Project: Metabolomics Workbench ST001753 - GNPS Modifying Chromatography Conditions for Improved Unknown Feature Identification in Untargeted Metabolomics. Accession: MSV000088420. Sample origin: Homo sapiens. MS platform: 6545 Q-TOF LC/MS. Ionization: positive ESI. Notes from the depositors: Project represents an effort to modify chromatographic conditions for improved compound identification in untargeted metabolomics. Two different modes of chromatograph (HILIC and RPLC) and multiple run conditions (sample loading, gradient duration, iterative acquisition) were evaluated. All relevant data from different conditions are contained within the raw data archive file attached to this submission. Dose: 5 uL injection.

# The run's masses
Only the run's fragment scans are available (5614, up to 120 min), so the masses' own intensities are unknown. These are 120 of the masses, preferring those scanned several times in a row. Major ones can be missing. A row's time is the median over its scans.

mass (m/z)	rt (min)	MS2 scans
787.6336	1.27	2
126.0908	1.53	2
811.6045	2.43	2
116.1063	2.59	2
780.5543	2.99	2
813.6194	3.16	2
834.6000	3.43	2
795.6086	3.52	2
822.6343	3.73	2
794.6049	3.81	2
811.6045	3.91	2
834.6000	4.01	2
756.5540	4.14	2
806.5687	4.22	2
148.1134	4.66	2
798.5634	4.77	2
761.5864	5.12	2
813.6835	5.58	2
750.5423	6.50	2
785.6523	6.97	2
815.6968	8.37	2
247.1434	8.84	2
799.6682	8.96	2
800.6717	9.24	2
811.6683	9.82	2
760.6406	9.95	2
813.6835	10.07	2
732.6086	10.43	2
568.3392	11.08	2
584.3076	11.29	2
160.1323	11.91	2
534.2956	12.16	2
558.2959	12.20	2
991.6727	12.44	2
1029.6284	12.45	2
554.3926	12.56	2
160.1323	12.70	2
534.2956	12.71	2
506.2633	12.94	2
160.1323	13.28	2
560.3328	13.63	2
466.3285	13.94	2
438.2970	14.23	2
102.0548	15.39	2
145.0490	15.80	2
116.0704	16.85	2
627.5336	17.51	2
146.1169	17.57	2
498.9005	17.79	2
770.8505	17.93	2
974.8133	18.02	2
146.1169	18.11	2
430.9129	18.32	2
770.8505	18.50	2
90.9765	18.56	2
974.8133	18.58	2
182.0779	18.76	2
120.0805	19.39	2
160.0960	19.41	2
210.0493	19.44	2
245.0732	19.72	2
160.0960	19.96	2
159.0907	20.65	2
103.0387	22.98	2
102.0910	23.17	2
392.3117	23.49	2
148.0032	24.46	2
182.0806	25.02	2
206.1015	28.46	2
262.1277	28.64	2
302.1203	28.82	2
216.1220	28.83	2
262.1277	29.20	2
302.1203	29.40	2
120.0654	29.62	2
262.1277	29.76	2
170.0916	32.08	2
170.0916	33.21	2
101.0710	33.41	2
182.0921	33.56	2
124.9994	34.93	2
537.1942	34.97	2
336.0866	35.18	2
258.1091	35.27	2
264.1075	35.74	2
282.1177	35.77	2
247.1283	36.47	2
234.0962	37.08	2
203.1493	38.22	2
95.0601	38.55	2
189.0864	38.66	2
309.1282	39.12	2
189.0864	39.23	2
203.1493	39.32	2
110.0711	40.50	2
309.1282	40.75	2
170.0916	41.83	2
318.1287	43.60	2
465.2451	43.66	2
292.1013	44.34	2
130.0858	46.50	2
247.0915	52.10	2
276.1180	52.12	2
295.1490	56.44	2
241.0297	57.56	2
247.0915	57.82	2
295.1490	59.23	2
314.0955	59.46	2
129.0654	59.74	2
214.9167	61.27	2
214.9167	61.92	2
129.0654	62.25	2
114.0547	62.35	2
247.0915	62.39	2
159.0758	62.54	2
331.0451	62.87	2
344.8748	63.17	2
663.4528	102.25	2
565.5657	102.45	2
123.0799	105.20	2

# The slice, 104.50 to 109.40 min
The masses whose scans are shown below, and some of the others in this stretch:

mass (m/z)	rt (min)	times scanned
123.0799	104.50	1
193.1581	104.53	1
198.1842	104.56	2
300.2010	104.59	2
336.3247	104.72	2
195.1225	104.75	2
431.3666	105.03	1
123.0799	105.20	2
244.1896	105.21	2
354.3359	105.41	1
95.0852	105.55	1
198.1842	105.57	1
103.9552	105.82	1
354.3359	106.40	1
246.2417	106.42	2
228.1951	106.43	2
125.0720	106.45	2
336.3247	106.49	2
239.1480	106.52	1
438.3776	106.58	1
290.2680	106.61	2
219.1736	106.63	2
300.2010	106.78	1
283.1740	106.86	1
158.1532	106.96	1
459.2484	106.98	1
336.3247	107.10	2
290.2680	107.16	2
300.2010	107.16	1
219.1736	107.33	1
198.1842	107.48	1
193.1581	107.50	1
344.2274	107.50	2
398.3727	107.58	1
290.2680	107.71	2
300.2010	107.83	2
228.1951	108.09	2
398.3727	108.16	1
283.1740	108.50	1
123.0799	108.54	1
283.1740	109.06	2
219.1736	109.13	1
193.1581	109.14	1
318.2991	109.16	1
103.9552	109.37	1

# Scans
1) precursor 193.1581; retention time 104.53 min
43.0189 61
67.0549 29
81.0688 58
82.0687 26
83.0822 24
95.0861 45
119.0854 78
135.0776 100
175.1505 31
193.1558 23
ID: Ion formula C13H21O+; adduct and structure open.
Structure candidates for C13H20O [M+H]+, most likely first:
1,7,7-trimethyl-3-propylidenebicyclo[2.2.1]heptan-2-one, CCC=C1C(=O)C2(C)CCC1C2(C)C 11%
Isospirene, CC1=CCC(C)C(C)C12C=CC(C)O2 8%
Vitispirane, C=C1C=CCC(C)(C)C12CCC(C)O2 5%
none of these 76%

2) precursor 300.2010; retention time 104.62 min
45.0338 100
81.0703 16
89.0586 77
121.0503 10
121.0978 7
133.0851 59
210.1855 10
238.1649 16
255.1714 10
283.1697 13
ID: [M+NH4]+ of C12H26O7, probably Hexaethylene glycol, OCCOCCOCCOCCOCCOCCO.
Structure candidates for C12H26O7 [M+NH4]+, most likely first:
Hexaethylene glycol, OCCOCCOCCOCCOCCOCCO 87%
none of these 13%

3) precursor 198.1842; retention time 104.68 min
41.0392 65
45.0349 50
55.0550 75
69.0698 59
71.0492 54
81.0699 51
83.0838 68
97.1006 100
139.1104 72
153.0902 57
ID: Ion C12H24NO+, likely [M+H]+ of C12H23NO; structure open.

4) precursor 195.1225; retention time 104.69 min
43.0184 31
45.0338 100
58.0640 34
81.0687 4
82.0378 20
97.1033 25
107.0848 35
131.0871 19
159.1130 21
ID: Tentative composition C8H19O5+.

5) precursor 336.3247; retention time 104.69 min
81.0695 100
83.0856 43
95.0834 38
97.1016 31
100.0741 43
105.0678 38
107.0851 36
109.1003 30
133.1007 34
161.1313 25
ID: A weak lead: FA 22:2 amide, C22H41NO, [M+H]+. This scan alone may not settle the call.

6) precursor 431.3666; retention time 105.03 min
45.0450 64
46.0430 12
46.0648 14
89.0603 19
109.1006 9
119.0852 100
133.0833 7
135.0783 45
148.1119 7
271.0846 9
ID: Fragments with one fitting formula: 148.1119 C10H14N+, 119.0852 C9H11+, 109.1006 C8H13+, 89.0603 C4H9O2+, 46.0648 C2H8N+. Commonly read as 89.0603 (polyethylene glycol unit), though other structures fit.

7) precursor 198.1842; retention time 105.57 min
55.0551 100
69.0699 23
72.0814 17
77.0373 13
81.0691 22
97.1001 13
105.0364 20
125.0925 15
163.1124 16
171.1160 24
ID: Ion C12H24NO+, likely [M+H]+ of C12H23NO; structure open.
Structure candidates for C12H23NO [M+H]+, most likely first:
Azacyclotridecan-2-one, O=C1CCCCCCCCCCCN1 21%
none of these 79%

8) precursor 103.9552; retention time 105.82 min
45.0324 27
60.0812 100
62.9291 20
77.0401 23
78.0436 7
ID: No confident match or formula.

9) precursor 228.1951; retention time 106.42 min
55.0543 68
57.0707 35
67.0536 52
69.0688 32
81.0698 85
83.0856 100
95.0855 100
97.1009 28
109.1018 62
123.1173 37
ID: Ion C13H26NO2+, likely [M+H]+ of C13H25NO2; structure open.

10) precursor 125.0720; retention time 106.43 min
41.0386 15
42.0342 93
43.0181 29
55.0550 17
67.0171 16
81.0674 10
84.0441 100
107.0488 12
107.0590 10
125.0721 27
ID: Fragments with one fitting formula: 84.0441 C4H6NO+, 55.0550 C4H7+, 43.0181 C2H3O+, 42.0342 C2H4N+, 41.0386 C3H5+. Commonly read as 84.0441 (glutamate or glutamine fragment), though other structures fit.

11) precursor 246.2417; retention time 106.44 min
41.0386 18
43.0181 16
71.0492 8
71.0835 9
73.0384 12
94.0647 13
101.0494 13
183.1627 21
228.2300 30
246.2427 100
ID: Tentative composition C14H32NO2+.

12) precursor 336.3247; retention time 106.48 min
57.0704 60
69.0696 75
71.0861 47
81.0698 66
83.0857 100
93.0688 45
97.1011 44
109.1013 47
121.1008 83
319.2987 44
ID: A weak lead: FA 22:2 amide, C22H41NO, [M+H]+. This scan alone may not settle the call.

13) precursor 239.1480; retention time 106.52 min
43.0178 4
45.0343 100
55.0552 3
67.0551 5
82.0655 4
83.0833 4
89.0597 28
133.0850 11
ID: [M+H]+ of C10H22O6; probably pentaethylene glycol, OCCOCCOCCOCCOCCO or a near isomer. Class: Organooxygen compounds.
Structure candidates for C10H22O6 [M+H]+, most likely first:
pentaethylene glycol, OCCOCCOCCOCCOCCO 32%
none of these 68%

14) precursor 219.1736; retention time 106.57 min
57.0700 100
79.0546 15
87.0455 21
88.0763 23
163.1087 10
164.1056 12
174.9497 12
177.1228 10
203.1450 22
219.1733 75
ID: Ion formula C15H23O+; adduct and structure open. This scan alone may not settle the call.
Structure candidates for C15H22O [M+H]+, most likely first:
C=C1C=C(C(C)(C)C)C(=O)C(C(C)(C)C)=C1 16%
3,5-Di-tert-butylbenzaldehyde, CC(C)(C)c1cc(C=O)cc(C(C)(C)C)c1 4%
none of these 80%

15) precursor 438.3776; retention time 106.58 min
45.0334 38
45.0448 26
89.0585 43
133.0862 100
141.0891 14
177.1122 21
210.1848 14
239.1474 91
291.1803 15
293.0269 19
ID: Tentatively 2-[2-[2-[2-(2-tridecoxyethoxy)ethoxy]ethoxy]ethoxy]ethanol, CCCCCCCCCCCCCOCCOCCOCCOCCOCCO or a related isomer (C23H48O6, [M+NH4]+).
Structure candidates for C23H48O6 [M+NH4]+, most likely first:
2-[2-[2-[2-(2-tridecoxyethoxy)ethoxy]ethoxy]ethoxy]ethanol, CCCCCCCCCCCCCOCCOCCOCCOCCOCCO 18%
CCCCCCCCCCCC(C)OCCOCCOCCOCCOCCO (in silico) 5%
none of these 77%

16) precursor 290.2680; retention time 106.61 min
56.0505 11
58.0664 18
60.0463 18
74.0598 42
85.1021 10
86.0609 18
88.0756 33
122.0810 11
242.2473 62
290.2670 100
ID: Tentatively N,N-bis(2-hydroxyethyl)dodecan-1-amine oxide, CCCCCCCCCCCC[N+]([O-])(CCO)CCO or a related isomer (C16H35NO3, [M+H]+). Class: Organonitrogen compounds.
Structure candidates for C16H35NO3 [M+H]+, most likely first:
N,N-bis(2-hydroxyethyl)dodecan-1-amine oxide, CCCCCCCCCCCC[N+]([O-])(CCO)CCO 29%
none of these 71%

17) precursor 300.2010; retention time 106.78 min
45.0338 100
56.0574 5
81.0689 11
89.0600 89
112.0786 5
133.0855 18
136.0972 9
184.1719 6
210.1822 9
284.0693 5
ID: [M+NH4]+ of C12H26O7, probably Hexaethylene glycol, OCCOCCOCCOCCOCCOCCO.
Structure candidates for C12H26O7 [M+NH4]+, most likely first:
Hexaethylene glycol, OCCOCCOCCOCCOCCOCCO 89%
none of these 11%

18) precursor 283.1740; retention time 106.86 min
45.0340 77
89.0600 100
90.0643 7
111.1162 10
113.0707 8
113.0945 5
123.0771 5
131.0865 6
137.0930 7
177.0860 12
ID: Tentatively Hexaethylene glycol, OCCOCCOCCOCCOCCOCCO (C12H26O7, [M+H]+). Another ion of the same compound would help confirm this.

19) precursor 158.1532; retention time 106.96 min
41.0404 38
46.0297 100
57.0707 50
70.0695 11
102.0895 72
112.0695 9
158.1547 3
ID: Ion C9H20NO+, likely [M+H]+ of C9H19NO; structure open. This scan alone may not settle the call.

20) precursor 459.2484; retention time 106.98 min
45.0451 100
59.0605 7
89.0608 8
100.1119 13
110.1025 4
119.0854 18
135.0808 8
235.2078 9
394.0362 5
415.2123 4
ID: Fragments with one fitting formula: 135.0808 C9H11O+, 119.0854 C9H11+, 100.1119 C6H14N+, 89.0608 C4H9O2+, 59.0605 C2H7N2+.

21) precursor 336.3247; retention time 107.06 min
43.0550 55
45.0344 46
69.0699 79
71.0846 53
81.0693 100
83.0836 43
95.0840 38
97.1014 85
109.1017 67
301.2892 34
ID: A weak lead: FA 22:2 amide, C22H41NO, [M+H]+.

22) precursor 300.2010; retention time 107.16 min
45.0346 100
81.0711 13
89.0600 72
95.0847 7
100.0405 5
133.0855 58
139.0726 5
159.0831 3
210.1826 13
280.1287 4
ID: [M+NH4]+ of C12H26O7, probably Hexaethylene glycol, OCCOCCOCCOCCOCCOCCO.
Structure candidates for C12H26O7 [M+NH4]+, most likely first:
Hexaethylene glycol, OCCOCCOCCOCCOCCOCCO 89%
none of these 11%

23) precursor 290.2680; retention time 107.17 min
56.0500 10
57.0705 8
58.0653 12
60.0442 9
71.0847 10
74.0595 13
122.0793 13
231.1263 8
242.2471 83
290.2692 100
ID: Tentatively N,N-bis(2-hydroxyethyl)dodecan-1-amine oxide, CCCCCCCCCCCC[N+]([O-])(CCO)CCO or a related isomer (C16H35NO3, [M+H]+).
Structure candidates for C16H35NO3 [M+H]+, most likely first:
N,N-bis(2-hydroxyethyl)dodecan-1-amine oxide, CCCCCCCCCCCC[N+]([O-])(CCO)CCO 29%
none of these 71%

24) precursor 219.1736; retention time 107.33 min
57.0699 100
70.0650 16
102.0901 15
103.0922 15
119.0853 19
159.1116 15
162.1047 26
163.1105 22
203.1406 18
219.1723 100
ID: Mass differences fit C4H8 to 163.1105. Fragments with one fitting formula: 119.0853 C9H11+, 57.0699 C4H9+.

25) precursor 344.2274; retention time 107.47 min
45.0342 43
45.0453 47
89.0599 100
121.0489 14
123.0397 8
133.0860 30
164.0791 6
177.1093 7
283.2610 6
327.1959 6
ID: [M+NH4]+ of C14H30O8, probably heptaethylene glycol, OCCOCCOCCOCCOCCOCCOCCO. Class: Organooxygen compounds. This scan alone may not settle the call.
Structure candidates for C14H30O8 [M+NH4]+, most likely first:
heptaethylene glycol, OCCOCCOCCOCCOCCOCCOCCO 81%
none of these 19%

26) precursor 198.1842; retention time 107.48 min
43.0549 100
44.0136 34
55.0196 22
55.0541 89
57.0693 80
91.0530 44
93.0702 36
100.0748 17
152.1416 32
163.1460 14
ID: Tentatively Azacyclotridecan-2-one, O=C1CCCCCCCCCCCN1 or a related isomer (C12H23NO, [M+H]+).

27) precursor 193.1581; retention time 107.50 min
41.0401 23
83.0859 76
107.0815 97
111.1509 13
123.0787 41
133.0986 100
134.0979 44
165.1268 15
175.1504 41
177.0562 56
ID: Tentative composition C13H21O+. Some main peaks are unassigned, so the spectrum may be mixed.

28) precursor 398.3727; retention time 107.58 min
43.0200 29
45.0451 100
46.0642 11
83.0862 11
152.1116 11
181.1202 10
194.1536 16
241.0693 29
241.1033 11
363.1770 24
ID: Fragments with one fitting formula: 83.0862 C6H11+, 46.0642 C2H8N+.

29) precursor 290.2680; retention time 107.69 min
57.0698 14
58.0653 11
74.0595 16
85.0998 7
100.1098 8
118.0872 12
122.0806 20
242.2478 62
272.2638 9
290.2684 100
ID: Tentatively N,N-bis(2-hydroxyethyl)dodecan-1-amine oxide, CCCCCCCCCCCC[N+]([O-])(CCO)CCO or a related isomer (C16H35NO3, [M+H]+).
Structure candidates for C16H35NO3 [M+H]+, most likely first:
N,N-bis(2-hydroxyethyl)dodecan-1-amine oxide, CCCCCCCCCCCC[N+]([O-])(CCO)CCO 30%
none of these 70%

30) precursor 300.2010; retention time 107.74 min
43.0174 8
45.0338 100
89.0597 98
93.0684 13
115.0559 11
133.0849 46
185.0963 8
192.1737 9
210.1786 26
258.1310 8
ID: [M+NH4]+ of C12H26O7, probably Hexaethylene glycol, OCCOCCOCCOCCOCCOCCO.
Structure candidates for C12H26O7 [M+NH4]+, most likely first:
Hexaethylene glycol, OCCOCCOCCOCCOCCOCCO 87%
none of these 13%

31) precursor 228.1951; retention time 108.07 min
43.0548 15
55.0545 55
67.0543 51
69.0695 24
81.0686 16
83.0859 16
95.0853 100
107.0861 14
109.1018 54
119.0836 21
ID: Ion C13H26NO2+, likely [M+H]+ of C13H25NO2; structure open.

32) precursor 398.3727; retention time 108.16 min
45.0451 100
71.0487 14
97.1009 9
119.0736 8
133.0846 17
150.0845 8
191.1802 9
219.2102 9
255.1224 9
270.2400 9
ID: Tentative formulas, best first: C23H48N3O2+ 0.28. Fragments with one fitting formula: 97.1009 C7H13+.

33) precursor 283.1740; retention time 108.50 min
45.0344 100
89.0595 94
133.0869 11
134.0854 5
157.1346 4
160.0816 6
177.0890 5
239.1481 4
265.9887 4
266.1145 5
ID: Tentatively Hexaethylene glycol, OCCOCCOCCOCCOCCOCCO (C12H26O7, [M+H]+). Another ion of the same compound would help confirm this.

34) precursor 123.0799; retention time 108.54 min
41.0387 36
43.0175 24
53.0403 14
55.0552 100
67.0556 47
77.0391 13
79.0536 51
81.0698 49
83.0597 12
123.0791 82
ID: Tentative formulas, best first: C8H11O+ 0.75. Mass differences fit C2H2O to 81.0698, C2H6O to 77.0391. Fragments with one fitting formula: 81.0698 C6H9+, 79.0536 C6H7+, 55.0552 C4H7+, 43.0175 C2H3O+, 41.0387 C3H5+.

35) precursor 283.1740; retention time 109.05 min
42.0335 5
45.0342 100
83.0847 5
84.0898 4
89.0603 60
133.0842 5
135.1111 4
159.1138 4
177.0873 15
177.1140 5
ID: Tentative composition C12H27O7+. Another ion of the same compound would help confirm this.

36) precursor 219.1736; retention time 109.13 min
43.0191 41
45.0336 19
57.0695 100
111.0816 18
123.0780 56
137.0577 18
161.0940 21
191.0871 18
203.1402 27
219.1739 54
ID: Ion C15H23O+, likely [M+H]+ of C15H22O; structure open.

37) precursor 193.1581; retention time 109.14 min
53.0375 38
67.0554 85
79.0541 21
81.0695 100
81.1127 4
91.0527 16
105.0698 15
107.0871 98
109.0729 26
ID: Ion formula C13H21O+; adduct and structure open.

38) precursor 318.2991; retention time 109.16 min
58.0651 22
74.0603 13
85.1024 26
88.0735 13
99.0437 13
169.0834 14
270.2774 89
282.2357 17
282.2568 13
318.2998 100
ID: Tentative composition C18H40NO3+.

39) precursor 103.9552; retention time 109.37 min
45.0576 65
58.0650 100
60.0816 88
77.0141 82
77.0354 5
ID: Unknown.

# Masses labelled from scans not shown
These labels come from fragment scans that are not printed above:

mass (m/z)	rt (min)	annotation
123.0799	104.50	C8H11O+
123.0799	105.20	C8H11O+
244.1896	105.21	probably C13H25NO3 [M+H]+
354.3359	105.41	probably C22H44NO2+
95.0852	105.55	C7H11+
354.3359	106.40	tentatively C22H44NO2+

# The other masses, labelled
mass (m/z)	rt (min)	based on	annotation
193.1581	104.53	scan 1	C13H21O+
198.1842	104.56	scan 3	probably C12H23NO [M+H]+
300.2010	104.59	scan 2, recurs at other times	likely Hexaethylene glycol, C12H26O7 [M+NH4]+, usually a lab contaminant (perhaps background, or a peak's tail)
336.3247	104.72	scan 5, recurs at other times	tentatively FA 22:2 amide, C22H41NO [M+H]+, usually a lab contaminant (perhaps background, or a peak's tail)
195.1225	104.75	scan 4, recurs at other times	tentatively C8H19O5+ (perhaps background, or a peak's tail)
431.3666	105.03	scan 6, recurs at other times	not assigned (perhaps background, or a peak's tail)
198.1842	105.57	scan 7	probably C12H23NO [M+H]+
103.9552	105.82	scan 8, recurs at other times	not assigned (perhaps background, or a peak's tail)
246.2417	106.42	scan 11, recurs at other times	tentatively C14H32NO2+ (perhaps background, or a peak's tail)
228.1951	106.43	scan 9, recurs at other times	probably C13H25NO2 [M+H]+ (perhaps background, or a peak's tail)
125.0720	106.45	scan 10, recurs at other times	not assigned (perhaps background, or a peak's tail)
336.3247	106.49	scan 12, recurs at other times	tentatively FA 22:2 amide, C22H41NO [M+H]+, usually a lab contaminant (perhaps background, or a peak's tail)
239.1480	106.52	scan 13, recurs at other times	likely pentaethylene glycol or an isomer, C10H22O6 [M+H]+, usually a lab contaminant (perhaps background, or a peak's tail)
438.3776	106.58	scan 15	tentatively 2-[2-[2-[2-(2-tridecoxyethoxy)ethoxy]ethoxy]ethoxy]ethanol or an isomer, C23H48O6 [M+NH4]+, usually a lab contaminant
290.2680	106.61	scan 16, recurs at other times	tentatively N,N-bis(2-hydroxyethyl)dodecan-1-amine oxide or an isomer, C16H35NO3 [M+H]+, usually a lab contaminant (perhaps background, or a peak's tail)
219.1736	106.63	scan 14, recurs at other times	probably C15H23O+ (perhaps background, or a peak's tail)
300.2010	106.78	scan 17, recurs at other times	likely Hexaethylene glycol, C12H26O7 [M+NH4]+, usually a lab contaminant (perhaps background, or a peak's tail)
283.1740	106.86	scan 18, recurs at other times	tentatively Hexaethylene glycol, C12H26O7 [M+H]+, usually a lab contaminant (perhaps background, or a peak's tail)
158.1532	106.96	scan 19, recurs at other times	probably C9H19NO [M+H]+ (perhaps background, or a peak's tail)
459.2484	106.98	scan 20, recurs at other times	not assigned (perhaps background, or a peak's tail)
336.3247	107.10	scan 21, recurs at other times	tentatively FA 22:2 amide, C22H41NO [M+H]+, usually a lab contaminant (perhaps background, or a peak's tail)
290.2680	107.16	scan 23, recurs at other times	tentatively N,N-bis(2-hydroxyethyl)dodecan-1-amine oxide or an isomer, C16H35NO3 [M+H]+, usually a lab contaminant (perhaps background, or a peak's tail)
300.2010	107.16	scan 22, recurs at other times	likely Hexaethylene glycol, C12H26O7 [M+NH4]+, usually a lab contaminant (perhaps background, or a peak's tail)
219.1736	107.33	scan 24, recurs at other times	not assigned (perhaps background, or a peak's tail)
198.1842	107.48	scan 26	tentatively Azacyclotridecan-2-one or an isomer, C12H23NO [M+H]+, usually a lab contaminant
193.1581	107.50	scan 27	tentatively C13H21O+ (the spectrum may be mixed)
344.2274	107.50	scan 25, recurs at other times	likely heptaethylene glycol, C14H30O8 [M+NH4]+, usually a lab contaminant (perhaps background, or a peak's tail)
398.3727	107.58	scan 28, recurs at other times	not assigned (perhaps background, or a peak's tail)
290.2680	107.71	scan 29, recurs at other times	tentatively N,N-bis(2-hydroxyethyl)dodecan-1-amine oxide or an isomer, C16H35NO3 [M+H]+, usually a lab contaminant (perhaps background, or a peak's tail)
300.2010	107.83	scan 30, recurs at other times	likely Hexaethylene glycol, C12H26O7 [M+NH4]+, usually a lab contaminant (perhaps background, or a peak's tail)
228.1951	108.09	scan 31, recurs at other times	probably C13H25NO2 [M+H]+ (perhaps background, or a peak's tail)
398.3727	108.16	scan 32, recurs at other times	not assigned (perhaps background, or a peak's tail)
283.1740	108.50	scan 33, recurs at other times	tentatively Hexaethylene glycol, C12H26O7 [M+H]+, usually a lab contaminant (perhaps background, or a peak's tail)
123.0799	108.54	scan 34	not assigned
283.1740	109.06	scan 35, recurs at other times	tentatively C12H27O7+ (perhaps background, or a peak's tail)
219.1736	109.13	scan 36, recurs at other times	probably C15H22O [M+H]+ (perhaps background, or a peak's tail)
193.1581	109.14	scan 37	probably C13H21O+
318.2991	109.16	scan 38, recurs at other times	tentatively C18H40NO3+ (perhaps background, or a peak's tail)
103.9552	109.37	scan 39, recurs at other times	not assigned (perhaps background, or a peak's tail)